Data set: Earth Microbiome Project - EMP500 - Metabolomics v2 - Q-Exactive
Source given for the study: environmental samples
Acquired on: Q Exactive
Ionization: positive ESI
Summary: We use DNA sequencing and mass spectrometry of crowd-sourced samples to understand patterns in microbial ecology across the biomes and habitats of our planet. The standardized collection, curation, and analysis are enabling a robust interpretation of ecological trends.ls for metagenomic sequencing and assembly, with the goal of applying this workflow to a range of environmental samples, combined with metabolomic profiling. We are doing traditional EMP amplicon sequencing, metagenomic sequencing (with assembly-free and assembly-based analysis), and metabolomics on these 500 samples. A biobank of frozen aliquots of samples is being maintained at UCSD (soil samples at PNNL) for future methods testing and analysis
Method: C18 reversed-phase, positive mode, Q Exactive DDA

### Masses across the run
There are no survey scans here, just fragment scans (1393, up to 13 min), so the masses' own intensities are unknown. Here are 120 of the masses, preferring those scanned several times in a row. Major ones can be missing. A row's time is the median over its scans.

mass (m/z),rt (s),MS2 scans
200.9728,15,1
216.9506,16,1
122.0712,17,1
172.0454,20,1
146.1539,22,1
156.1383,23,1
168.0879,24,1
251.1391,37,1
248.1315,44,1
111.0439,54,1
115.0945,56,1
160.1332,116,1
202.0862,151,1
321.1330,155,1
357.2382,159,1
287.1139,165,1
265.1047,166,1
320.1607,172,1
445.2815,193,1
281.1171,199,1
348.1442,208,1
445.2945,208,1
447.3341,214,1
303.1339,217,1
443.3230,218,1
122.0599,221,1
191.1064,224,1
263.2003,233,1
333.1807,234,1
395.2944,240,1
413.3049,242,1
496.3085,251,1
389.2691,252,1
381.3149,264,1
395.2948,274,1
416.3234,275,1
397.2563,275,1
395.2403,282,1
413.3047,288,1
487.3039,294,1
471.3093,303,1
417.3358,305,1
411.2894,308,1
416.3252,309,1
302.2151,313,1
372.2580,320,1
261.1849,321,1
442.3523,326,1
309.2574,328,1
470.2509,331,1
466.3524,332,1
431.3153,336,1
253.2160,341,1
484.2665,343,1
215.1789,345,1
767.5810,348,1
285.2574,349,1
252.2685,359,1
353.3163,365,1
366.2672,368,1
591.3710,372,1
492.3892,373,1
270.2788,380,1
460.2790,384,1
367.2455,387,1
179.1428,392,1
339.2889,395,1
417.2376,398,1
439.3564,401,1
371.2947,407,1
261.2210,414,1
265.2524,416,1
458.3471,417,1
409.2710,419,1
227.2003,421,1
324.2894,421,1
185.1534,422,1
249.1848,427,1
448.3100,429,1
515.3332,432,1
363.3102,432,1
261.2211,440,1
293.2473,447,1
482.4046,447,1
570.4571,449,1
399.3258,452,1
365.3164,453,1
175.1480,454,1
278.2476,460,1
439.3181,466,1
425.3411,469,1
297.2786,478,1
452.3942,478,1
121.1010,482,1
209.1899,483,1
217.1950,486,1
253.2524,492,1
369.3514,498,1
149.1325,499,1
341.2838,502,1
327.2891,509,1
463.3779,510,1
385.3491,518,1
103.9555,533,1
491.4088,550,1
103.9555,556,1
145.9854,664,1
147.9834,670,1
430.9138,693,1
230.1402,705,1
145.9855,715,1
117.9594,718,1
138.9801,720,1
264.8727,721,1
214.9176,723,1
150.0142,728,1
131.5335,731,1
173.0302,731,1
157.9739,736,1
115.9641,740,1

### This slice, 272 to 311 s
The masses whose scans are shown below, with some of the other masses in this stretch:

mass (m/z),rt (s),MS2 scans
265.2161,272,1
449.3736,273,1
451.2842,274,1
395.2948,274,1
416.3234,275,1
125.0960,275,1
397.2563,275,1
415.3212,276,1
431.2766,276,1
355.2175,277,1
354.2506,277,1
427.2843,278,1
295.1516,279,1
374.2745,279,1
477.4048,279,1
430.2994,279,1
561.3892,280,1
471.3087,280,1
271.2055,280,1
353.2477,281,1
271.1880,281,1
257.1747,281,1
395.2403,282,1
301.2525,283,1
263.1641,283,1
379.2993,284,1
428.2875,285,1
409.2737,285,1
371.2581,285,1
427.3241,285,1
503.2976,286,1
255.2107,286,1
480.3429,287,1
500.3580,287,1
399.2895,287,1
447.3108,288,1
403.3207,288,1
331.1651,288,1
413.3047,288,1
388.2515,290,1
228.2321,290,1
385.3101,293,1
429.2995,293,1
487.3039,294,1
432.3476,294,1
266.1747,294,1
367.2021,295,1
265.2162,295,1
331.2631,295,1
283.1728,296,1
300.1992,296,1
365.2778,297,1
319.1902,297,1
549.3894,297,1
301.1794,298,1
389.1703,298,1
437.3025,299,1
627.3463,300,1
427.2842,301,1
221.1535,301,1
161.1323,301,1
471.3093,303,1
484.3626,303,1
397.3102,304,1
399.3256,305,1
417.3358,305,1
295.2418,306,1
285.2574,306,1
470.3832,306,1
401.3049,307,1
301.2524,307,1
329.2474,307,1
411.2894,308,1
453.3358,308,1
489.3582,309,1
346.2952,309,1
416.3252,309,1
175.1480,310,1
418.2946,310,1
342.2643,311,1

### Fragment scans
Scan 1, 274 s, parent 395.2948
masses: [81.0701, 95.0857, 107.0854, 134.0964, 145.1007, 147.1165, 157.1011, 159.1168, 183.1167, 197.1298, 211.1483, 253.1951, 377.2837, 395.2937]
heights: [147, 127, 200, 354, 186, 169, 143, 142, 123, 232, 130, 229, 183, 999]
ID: Best ion formula, uncertain: C27H39O2+. (p = 0.84).
Candidates for C27H40O3 [M+H-H2O]+, with the chance of each:
  0.11 Calcipotriol, C=C1C(=CC=C2CCCC3(C)C2CCC3C(C)C=CC(O)C2CC2)CC(O)CC1O
  0.89 not listed
Assigned peaks:
  395.2937: precursor
  377.2837: C27H37O+ (loss of H2O)
  253.1951: C19H25+
  211.1483: C16H19+
  183.1167: C14H15+
  159.1168: C12H15+
  157.1011: C12H13+
  147.1165: C11H15+
  145.1007: C11H13+
  107.0854: C8H11+
  95.0857: C7H11+
  81.0701: C6H9+

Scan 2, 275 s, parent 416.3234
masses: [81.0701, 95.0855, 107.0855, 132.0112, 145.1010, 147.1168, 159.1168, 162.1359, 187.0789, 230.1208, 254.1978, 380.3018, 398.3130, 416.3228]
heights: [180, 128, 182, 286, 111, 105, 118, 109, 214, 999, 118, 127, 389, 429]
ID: Best ion formula, uncertain: C27H43O3+. What was isolated is the M+1 isotope of that ion.

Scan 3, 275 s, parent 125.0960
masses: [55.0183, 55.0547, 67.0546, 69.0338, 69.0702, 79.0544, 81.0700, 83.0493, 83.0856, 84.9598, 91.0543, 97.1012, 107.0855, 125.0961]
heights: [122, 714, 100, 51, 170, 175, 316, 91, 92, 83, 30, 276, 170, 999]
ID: C8H13O+; most likely C8H12O as [M+H]+. No structure assigned. (p = 0.79).
Assigned peaks:
  125.0961: precursor
  107.0855: C8H11+ (loss of H2O)
  97.1012: C7H13+ (loss of CO)
  91.0543: C7H7+
  83.0856: C6H11+ (loss of C2H2O)
  83.0493: C5H7O+ (loss of C3H6)
  81.0700: C6H9+ (loss of C2H4O)
  79.0544: C6H7+ (loss of C2H6O)
  69.0702: C5H9+ (loss of C3H4O)
  69.0338: C4H5O+ (loss of C4H8)
  67.0546: C5H7+ (loss of C3H6O)
  55.0547: C4H7+ (loss of C4H6O)
  55.0183: C3H3O+ (loss of C5H10)

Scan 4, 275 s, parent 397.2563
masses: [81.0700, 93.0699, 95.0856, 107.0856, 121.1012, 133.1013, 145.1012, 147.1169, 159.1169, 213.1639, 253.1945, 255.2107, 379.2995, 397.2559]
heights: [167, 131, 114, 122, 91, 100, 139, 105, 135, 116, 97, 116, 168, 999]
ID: Small ions: 159.1169 C12H15+, 147.1169 C11H15+, 145.1012 C11H13+, 133.1013 C10H13+, 107.0856 C8H11+, 95.0856 C7H11+, 93.0699 C7H9+, 81.0700 C6H9+. Formula: undetermined. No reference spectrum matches.

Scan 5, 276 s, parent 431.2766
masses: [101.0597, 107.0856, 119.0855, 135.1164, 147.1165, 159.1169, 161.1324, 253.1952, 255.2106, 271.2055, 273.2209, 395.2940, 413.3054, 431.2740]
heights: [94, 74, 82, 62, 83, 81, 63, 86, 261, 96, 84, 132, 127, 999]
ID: Small ions: 161.1324 C12H17+, 159.1169 C12H15+, 147.1165 C11H15+, 119.0855 C9H11+, 107.0856 C8H11+, 101.0597 C5H9O2+. Formula: undetermined. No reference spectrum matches.

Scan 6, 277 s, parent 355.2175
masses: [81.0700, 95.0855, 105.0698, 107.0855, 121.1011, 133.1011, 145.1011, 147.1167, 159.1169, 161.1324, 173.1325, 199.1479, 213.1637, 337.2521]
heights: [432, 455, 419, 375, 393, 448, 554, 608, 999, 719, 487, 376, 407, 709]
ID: Small ions: 173.1325 C13H17+, 161.1324 C12H17+, 159.1169 C12H15+, 147.1167 C11H15+, 145.1011 C11H13+, 133.1011 C10H13+, 107.0855 C8H11+, 105.0698 C8H9+, 95.0855 C7H11+, 81.0700 C6H9+. Formula: undetermined. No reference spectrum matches.

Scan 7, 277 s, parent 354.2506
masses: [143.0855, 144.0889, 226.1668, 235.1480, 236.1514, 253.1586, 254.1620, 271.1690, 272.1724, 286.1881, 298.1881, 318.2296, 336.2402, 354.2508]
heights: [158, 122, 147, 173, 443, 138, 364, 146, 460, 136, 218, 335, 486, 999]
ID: Ion formula C24H33O2+; adduct and structure open. What was isolated is the M+1 isotope of that ion.

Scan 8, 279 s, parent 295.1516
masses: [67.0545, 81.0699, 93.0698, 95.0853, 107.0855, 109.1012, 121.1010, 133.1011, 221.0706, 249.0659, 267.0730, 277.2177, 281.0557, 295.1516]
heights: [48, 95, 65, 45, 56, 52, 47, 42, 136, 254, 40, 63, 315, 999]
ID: Best ion formula, uncertain: C14H24NaO5+. This ion alone may not settle the call.

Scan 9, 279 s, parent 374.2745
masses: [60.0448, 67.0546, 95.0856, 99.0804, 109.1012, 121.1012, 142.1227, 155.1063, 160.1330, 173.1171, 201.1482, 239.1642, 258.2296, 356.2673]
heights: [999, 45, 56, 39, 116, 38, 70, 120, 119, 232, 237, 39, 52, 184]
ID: Small ions: 173.1171 C9H17O3+, 160.1330 C8H18NO2+, 155.1063 C9H15O2+, 142.1227 C8H16NO+, 109.1012 C8H13+, 95.0856 C7H11+, 60.0448 C2H6NO+. Formula: undetermined. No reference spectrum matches.

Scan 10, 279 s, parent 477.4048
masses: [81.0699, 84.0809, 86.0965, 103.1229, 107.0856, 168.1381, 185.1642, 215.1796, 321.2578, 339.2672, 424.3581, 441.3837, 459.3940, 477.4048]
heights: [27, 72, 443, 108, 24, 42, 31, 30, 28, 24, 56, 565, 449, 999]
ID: C29H53N2O3+; most likely C29H52N2O3 as [M+H]+. No structure assigned. (p = 0.95). Class: Steroids and steroid derivatives.
Candidates for C29H52N2O3 [M+H]+, with the chance of each:
  0.19 CC(CCC(=O)NCCCCCN)C1CCC2C3CC(O)C4CC(O)CCC4(C)C3CCC12C (in silico)
  0.81 not listed
Assigned peaks:
  477.4048: precursor
  459.3940: C29H51N2O2+ (loss of H2O)
  441.3837: C29H49N2O+ (loss of 2 H2O)
  424.3581: C29H46NO+ (loss of 2 H2O + NH3)
  215.1796: C16H23+
  185.1642: C10H21N2O+
  168.1381: C10H18NO+
  107.0856: C8H11+
  103.1229: C5H15N2+
  86.0965: C5H12N+
  84.0809: C5H10N+
  81.0699: C6H9+

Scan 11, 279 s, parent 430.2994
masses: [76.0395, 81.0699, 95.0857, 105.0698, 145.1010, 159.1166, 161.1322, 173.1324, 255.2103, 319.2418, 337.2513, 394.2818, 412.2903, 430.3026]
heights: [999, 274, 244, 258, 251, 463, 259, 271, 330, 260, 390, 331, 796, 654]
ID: Small ions: 173.1324 C13H17+, 161.1322 C12H17+, 159.1166 C12H15+, 145.1010 C11H13+, 105.0698 C8H9+, 95.0857 C7H11+, 81.0699 C6H9+, 76.0395 C2H6NO2+. Formula: undetermined. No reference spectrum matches.

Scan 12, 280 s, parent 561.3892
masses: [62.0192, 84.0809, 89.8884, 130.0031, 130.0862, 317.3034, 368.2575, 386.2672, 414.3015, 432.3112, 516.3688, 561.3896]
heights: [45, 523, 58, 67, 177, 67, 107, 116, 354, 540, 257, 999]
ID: Mass differences fit CH3NO to 516.3688. Ranked ion formulas (unconfirmed): C32H53N2O6+, score 0.52. Assuming C32H53N2O6+: peaks explained: 516.3688 C31H50NO5+, 432.3112 C26H42NO4+, 368.2575 C24H34NO2+, 130.0862 C6H12NO2+, 84.0809 C5H10N+. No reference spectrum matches.

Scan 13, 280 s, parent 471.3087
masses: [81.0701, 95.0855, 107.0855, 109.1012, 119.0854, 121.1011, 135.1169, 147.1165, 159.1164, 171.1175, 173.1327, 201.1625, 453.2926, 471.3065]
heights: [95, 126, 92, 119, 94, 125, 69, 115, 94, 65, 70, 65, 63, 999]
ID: Small ions: 173.1327 C13H17+, 159.1164 C12H15+, 147.1165 C11H15+, 119.0854 C9H11+, 109.1012 C8H13+, 107.0855 C8H11+, 95.0855 C7H11+, 81.0701 C6H9+. Formula: undetermined. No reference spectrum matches.

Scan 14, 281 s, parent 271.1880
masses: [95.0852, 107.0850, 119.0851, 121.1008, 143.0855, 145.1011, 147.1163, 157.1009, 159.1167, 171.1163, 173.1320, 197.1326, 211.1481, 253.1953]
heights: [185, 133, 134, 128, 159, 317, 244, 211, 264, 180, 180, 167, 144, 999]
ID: Small ions: 107.0850 C8H11+. Formula: undetermined. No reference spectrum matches.

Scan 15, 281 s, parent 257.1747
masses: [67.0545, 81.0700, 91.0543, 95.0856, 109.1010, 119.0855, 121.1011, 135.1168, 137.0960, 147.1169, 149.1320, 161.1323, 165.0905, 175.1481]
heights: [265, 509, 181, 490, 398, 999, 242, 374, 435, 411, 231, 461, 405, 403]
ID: Small ions: 149.1320 C11H17+, 137.0960 C9H13O+, 109.1010 C8H13+, 95.0856 C7H11+, 81.0700 C6H9+, 67.0545 C5H7+. Formula: undetermined. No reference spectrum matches.

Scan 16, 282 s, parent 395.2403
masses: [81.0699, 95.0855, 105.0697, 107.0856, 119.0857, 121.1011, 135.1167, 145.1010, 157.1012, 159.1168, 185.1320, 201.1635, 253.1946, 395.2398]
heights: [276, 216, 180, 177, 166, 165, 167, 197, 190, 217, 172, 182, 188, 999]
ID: C20H36NaO6+; most likely C20H36O6 as [M+Na]+. No structure assigned. (p = 0.79).
Assigned peaks:
  395.2398: precursor
  253.1946: C19H25+
  201.1635: C15H21+
  185.1320: C14H17+
  159.1168: C12H15+
  157.1012: C12H13+
  145.1010: C11H13+
  119.0857: C9H11+
  107.0856: C8H11+
  105.0697: C8H9+
  95.0855: C7H11+
  81.0699: C6H9+

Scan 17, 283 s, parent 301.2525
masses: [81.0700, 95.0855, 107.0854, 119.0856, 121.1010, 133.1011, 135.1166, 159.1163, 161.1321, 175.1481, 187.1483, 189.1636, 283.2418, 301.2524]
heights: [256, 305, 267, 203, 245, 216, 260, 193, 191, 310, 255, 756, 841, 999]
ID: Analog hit: 2-Androstenone | CC12CCC3C(CCC4CC=CCC43C)C1CCC2=O | [M+H]+ | delta +28.0313 | +C2H4. (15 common, 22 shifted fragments) Likely C21H32O, observed as [M+H]+. Treat the relationship as a lead only.
Assigned peaks:
  301.2524: precursor
  283.2418: C21H31+ (loss of H2O)
  189.1636: C14H21+
  187.1483: C14H19+
  175.1481: C13H19+
  161.1321: C12H17+
  159.1163: C12H15+
  133.1011: C10H13+
  119.0856: C9H11+
  107.0854: C8H11+
  95.0855: C7H11+
  81.0700: C6H9+

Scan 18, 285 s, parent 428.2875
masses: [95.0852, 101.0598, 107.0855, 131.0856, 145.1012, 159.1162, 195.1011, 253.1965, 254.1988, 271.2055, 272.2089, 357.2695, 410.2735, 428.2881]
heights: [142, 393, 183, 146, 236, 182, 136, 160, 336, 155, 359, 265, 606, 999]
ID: Small ions: 145.1012 C11H13+, 131.0856 C10H11+, 107.0855 C8H11+, 101.0598 C5H9O2+, 95.0852 C7H11+. Formula: undetermined. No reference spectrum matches.

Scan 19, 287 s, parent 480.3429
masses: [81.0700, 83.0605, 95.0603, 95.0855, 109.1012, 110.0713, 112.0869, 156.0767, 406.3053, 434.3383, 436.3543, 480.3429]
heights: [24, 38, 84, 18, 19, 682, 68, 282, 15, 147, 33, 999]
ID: C26H46N3O5+; most likely C26H45N3O5 as [M+H]+. No structure assigned. (p = 0.96). Class: Carboxylic acids and derivatives.
Candidates for C26H45N3O5 [M+H]+, with the chance of each:
  0.23 O=C(O)CCCCCCCCCCCCCCCCCCC(=O)NC(Cc1cnc[nH]1)C(=O)O (in silico)
  0.77 not listed
Assigned peaks:
  480.3429: precursor
  436.3543: C25H46N3O3+ (loss of CO2)
  434.3383: C25H44N3O3+ (loss of CH2O2)
  156.0767: C6H10N3O2+
  112.0869: C5H10N3+
  110.0713: C5H8N3+
  95.0603: C5H7N2+
  83.0605: C4H7N2+

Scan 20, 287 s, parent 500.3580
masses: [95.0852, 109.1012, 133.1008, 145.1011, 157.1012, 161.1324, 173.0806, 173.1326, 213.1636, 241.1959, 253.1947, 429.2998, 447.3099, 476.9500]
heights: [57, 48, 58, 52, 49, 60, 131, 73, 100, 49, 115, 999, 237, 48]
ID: C27H50NO7+; most likely C27H46O7 as [M+NH4]+. No structure assigned. (p = 0.97). Class: Steroids and steroid derivatives.
Candidates for C27H46O7 [M+NH4]+, with the chance of each:
  0.04 CC(CCC(O)C(C)C(=O)O)C1CCC2C3C(O)CC4CC(O)CC(O)C4(C)C3CC(O)C12C
  0.04 CC(CCC(=O)OCC(O)CO)C1CCC2C3C(O)CC4CC(O)CCC4(C)C3CC(O)C12C (in silico)
  0.03 CC(CCC(O)C(C)(O)C(=O)O)C1CCC2C3C(O)CC4CC(O)CCC4(C)C3CC(O)C12C (in silico)
  0.89 not listed
Assigned peaks:
  447.3099: C27H43O5+ (loss of 2 H2O + NH3)
  429.2998: C27H41O4+
  253.1947: C19H25+
  241.1959: C18H25+
  213.1636: C16H21+
  173.1326: C13H17+
  173.0806: C8H13O4+
  161.1324: C12H17+
  157.1012: C12H13+
  145.1011: C11H13+
  133.1008: C10H13+
  109.1012: C8H13+
  95.0852: C7H11+

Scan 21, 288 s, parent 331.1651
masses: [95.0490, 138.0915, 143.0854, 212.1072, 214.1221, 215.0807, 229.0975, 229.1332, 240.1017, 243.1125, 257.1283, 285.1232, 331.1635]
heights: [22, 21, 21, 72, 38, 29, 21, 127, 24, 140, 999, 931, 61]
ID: C18H23N2O4+; most likely C18H22N2O4 as [M+H]+. No structure assigned. (p = 0.89).
Assigned peaks:
  331.1635: precursor
  285.1232: C16H17N2O3+ (loss of C2H6O)
  257.1283: C15H17N2O2+ (loss of C3H6O2)
  243.1125: C14H15N2O2+ (loss of C4H8O2)
  229.1332: C14H17N2O+
  212.1072: C14H14NO+

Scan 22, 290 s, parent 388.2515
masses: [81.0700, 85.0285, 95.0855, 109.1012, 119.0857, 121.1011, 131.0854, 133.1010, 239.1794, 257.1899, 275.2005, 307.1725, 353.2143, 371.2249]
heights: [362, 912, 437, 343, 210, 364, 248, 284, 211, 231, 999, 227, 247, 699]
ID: Ion formula C20H38NO4S+; adduct and structure open. This ion alone may not settle the call. (p = 0.94).
Assigned peaks:
  371.2249: C20H35O4S+ (loss of NH3)
  353.2143: C20H33O3S+ (loss of H2O + NH3)
  307.1725: C18H27O2S+
  275.2005: C18H27O2+
  257.1899: C18H25O+
  239.1794: C18H23+
  133.1010: C10H13+
  131.0854: C10H11+
  119.0857: C9H11+
  109.1012: C8H13+
  95.0855: C7H11+
  85.0285: C4H5O2+
  81.0700: C6H9+

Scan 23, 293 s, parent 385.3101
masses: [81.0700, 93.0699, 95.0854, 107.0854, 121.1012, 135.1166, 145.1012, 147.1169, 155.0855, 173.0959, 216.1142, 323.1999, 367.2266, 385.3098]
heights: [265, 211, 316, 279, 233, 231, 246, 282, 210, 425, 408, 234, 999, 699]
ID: Best ion formula, uncertain: C26H41O2+. (p = 0.55).
Assigned peaks:
  385.3098: precursor
  216.1142: C14H16O2+•
  173.0959: C12H13O+
  155.0855: C12H11+
  147.1169: C11H15+
  145.1012: C11H13+
  107.0854: C8H11+
  95.0854: C7H11+
  93.0699: C7H9+
  81.0700: C6H9+

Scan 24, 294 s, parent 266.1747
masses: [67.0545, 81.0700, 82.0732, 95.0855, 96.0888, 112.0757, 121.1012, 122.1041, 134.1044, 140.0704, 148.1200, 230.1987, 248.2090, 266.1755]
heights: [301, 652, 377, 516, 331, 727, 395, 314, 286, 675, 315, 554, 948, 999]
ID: Ion formula C15H24NO3+; adduct and structure open. (p = 0.95).
Assigned peaks:
  266.1755: precursor
  140.0704: C7H10NO2+
  112.0757: C6H10NO+
  95.0855: C7H11+
  81.0700: C6H9+
  67.0545: C5H7+

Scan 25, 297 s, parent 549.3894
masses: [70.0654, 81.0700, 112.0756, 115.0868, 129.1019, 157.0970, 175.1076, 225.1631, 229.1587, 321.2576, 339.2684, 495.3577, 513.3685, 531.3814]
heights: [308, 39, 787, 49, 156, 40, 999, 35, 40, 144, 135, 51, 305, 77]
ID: C31H53N2O6+; most likely C31H52N2O6 as [M+H]+. No structure assigned. (p = 0.97). Class: Steroids and steroid derivatives.
Candidates for C31H52N2O6 [M+H]+, with the chance of each:
  0.17 CC(=O)NC(CCCNC(=O)CCC(C)C1CCC2C3CCC4CC(O)CCC4(C)C3CC(O)C12C)C(=O)O
  0.14 CC(=O)NC(CCCNC(=O)CCC(C)C1CCC2C3C(O)CC4CC(O)CCC4(C)C3CCC12C)C(=O)O
  0.11 CC(=O)NCCCC(NC(=O)CCC(C)C1CCC2C3CCC4CC(O)CCC4(C)C3CC(O)C12C)C(=O)O (in silico)
  0.09 CC(=O)NC(CCCNC(=O)CCC(C)C1CCC2C3CC(O)C4CC(O)CCC4(C)C3CCC12C)C(=O)O
  0.49 not listed
Assigned peaks:
  513.3685: C31H49N2O4+ (loss of 2 H2O)
  495.3577: C31H47N2O3+ (loss of 3 H2O)
  339.2684: C24H35O+
  229.1587: C16H21O+
  175.1076: C7H15N2O3+
  129.1019: C6H13N2O+
  115.0868: C5H11N2O+
  112.0756: C6H10NO+
  70.0654: C4H8N+

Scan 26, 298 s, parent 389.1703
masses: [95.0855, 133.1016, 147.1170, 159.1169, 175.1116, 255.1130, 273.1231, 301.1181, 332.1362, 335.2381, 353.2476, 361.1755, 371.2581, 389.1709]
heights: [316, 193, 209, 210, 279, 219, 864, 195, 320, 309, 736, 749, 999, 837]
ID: Mass differences fit CO to 361.1755. Small ions: 159.1169 C12H15+, 147.1170 C11H15+, 133.1016 C10H13+, 95.0855 C7H11+. Formula: undetermined. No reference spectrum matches.

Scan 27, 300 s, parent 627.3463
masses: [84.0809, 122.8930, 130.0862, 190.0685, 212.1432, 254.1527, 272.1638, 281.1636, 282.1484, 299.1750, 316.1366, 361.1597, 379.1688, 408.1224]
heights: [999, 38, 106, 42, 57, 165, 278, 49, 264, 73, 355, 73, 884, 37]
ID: Small ions: 130.0862 C6H12NO2+, 84.0809 C5H10N+. Formula: undetermined. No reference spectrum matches.

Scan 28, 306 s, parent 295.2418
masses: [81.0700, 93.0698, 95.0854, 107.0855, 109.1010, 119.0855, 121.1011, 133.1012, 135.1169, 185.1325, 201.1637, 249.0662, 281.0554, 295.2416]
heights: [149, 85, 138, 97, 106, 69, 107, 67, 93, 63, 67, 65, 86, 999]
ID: Best ion formula, uncertain: C22H31+. (p = 0.54).
Assigned peaks:
  295.2416: precursor
  201.1637: C15H21+ (loss of C7H10)
  185.1325: C14H17+
  133.1012: C10H13+
  119.0855: C9H11+
  109.1010: C8H13+
  107.0855: C8H11+
  95.0854: C7H11+
  93.0698: C7H9+
  81.0700: C6H9+

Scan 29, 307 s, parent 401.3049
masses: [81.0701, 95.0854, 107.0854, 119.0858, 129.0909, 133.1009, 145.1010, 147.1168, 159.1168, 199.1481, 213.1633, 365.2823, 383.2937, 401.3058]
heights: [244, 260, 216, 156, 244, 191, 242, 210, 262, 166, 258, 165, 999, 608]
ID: [M+H-2H2O]+ of C26H44O5; probably CCOC(=O)CCC(C)C1CCC2C3C(O)CC4CC(O)CCC4(C)C3CC(O)C12C or a near isomer. (p = 0.82).
Candidates for C26H44O5 [M+H-2H2O]+, with the chance of each:
  0.32 CCOC(=O)CCC(C)C1CCC2C3C(O)CC4CC(O)CCC4(C)C3CC(O)C12C
  0.03 Dihomocholic acid, CC(CCCCC(=O)O)C1CCC2C3C(O)CC4CC(O)CCC4(C)C3CC(O)C12C
  0.65 not listed
Assigned peaks:
  401.3058: precursor
  383.2937: C26H39O2+ (loss of H2O)
  213.1633: C16H21+
  199.1481: C15H19+
  159.1168: C12H15+
  147.1168: C11H15+
  145.1010: C11H13+
  133.1009: C10H13+
  129.0909: C7H13O2+
  119.0858: C9H11+
  107.0854: C8H11+
  95.0854: C7H11+
  81.0701: C6H9+

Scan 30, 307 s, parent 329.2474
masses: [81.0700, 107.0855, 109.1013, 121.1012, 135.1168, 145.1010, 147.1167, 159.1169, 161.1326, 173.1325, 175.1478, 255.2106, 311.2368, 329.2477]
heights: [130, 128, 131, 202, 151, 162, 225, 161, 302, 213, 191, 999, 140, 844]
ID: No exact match. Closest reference: Androsterone, CC12CCC3C(CCC4CC(O)CCC43C)C1CCC2=O ([M+H-H2O]+ 273.2213), shifted by +56.0262 (+C3H4O). 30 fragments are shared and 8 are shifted. That gives C22H33O2+. Treat the relationship as a lead only.
Assigned peaks:
  329.2477: precursor
  311.2368: C22H31O+ (loss of H2O)
  255.2106: C19H27+ (loss of C3H6O2)
  175.1478: C13H19+
  173.1325: C13H17+
  161.1326: C12H17+
  159.1169: C12H15+
  147.1167: C11H15+
  145.1010: C11H13+
  109.1013: C8H13+
  107.0855: C8H11+
  81.0700: C6H9+

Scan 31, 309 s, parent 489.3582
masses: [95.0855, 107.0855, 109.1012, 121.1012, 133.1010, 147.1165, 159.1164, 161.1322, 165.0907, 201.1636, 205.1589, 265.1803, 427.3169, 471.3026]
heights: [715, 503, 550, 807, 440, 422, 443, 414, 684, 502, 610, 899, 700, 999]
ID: Best ion formula, uncertain: C30H49O5+. (p = 0.88).
Assigned peaks:
  265.1803: C16H25O3+
  205.1589: C14H21O+
  201.1636: C15H21+
  165.0907: C10H13O2+
  161.1322: C12H17+
  159.1164: C12H15+
  147.1165: C11H15+
  133.1010: C10H13+
  109.1012: C8H13+
  107.0855: C8H11+
  95.0855: C7H11+

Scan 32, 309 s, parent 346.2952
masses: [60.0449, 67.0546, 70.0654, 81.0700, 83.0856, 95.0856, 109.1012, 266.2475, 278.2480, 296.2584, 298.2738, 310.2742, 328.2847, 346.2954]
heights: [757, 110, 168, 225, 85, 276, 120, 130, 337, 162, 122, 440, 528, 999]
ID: C19H40NO4+; most likely C19H39NO4 as [M+H]+. No structure assigned. (p = 0.93).
Assigned peaks:
  346.2954: precursor
  328.2847: C19H38NO3+ (loss of H2O)
  310.2742: C19H36NO2+ (loss of 2 H2O)
  298.2738: C18H36NO2+ (loss of CH4O2)
  296.2584: C18H34NO2+
  278.2480: C18H32NO+
  266.2475: C17H32NO+
  109.1012: C8H13+
  95.0856: C7H11+
  83.0856: C6H11+
  81.0700: C6H9+
  70.0654: C4H8N+
  67.0546: C5H7+
  60.0449: C2H6NO+

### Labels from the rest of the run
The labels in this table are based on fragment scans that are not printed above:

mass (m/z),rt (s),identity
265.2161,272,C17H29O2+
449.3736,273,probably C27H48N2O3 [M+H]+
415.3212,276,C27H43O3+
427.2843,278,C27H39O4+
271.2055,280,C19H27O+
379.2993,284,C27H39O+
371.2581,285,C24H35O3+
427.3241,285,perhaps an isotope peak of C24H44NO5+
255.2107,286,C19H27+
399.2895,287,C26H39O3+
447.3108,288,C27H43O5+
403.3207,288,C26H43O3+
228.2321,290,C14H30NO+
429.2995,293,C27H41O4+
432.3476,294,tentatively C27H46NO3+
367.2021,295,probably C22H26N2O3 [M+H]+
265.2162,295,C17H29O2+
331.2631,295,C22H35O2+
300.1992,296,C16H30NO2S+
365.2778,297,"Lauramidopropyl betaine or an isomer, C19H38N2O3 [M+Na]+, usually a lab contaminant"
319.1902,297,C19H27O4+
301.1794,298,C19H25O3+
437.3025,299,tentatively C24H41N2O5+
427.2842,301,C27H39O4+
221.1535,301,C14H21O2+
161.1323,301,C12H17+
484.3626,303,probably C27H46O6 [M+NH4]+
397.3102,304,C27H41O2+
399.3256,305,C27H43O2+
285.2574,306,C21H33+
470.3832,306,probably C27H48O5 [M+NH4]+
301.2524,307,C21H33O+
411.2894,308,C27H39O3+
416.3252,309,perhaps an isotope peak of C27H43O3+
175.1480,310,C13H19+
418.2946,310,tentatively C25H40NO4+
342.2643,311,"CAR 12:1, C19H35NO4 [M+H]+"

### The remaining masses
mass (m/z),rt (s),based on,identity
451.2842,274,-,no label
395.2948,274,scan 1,tentatively C27H39O2+
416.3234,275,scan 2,perhaps an isotope peak of C27H43O3+
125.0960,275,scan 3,probably C8H12O [M+H]+
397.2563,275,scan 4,no label
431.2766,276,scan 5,no label
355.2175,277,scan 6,no label
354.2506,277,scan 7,perhaps an isotope peak of C24H33O2+
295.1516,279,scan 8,tentatively C14H24NaO5+
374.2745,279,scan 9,no label
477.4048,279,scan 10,probably C29H52N2O3 [M+H]+
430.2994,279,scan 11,no label
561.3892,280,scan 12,no label
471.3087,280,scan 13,no label
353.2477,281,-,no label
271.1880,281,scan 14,no label
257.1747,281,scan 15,no label
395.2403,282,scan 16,probably C20H36O6 [M+Na]+
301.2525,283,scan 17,probably C21H32O [M+H]+
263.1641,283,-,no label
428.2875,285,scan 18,no label
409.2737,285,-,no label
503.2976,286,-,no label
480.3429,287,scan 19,probably C26H45N3O5 [M+H]+
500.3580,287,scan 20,probably C27H46O7 [M+NH4]+
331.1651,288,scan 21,probably C18H22N2O4 [M+H]+
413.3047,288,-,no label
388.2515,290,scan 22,probably C20H38NO4S+
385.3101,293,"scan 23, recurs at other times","tentatively C26H41O2+ (perhaps background, or a peak's tail)"
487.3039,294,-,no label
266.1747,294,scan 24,C15H24NO3+
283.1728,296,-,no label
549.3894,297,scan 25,probably C31H52N2O6 [M+H]+
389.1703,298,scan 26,no label
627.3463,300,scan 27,no label
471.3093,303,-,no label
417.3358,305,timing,probably [M+H-2H2O]+ of the molecule that gives 470.3832 (C27H48O5)
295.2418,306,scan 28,tentatively C22H31+
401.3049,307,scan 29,"likely CCOC(=O)CCC(C)C1CCC2C3C(O)CC4CC(O)CCC4(C)C3CC(O)C12C or an isomer, C26H44O5 [M+H-2H2O]+"
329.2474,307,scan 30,C22H33O2+
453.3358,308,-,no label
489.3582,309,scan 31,tentatively C30H49O5+
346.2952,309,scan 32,probably C19H39NO4 [M+H]+

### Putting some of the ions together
- At 306 s, 2 masses probably come from one molecule, C27H48O5: 470.3832 [M+NH4]+ and 417.3358 [M+H-2H2O]+.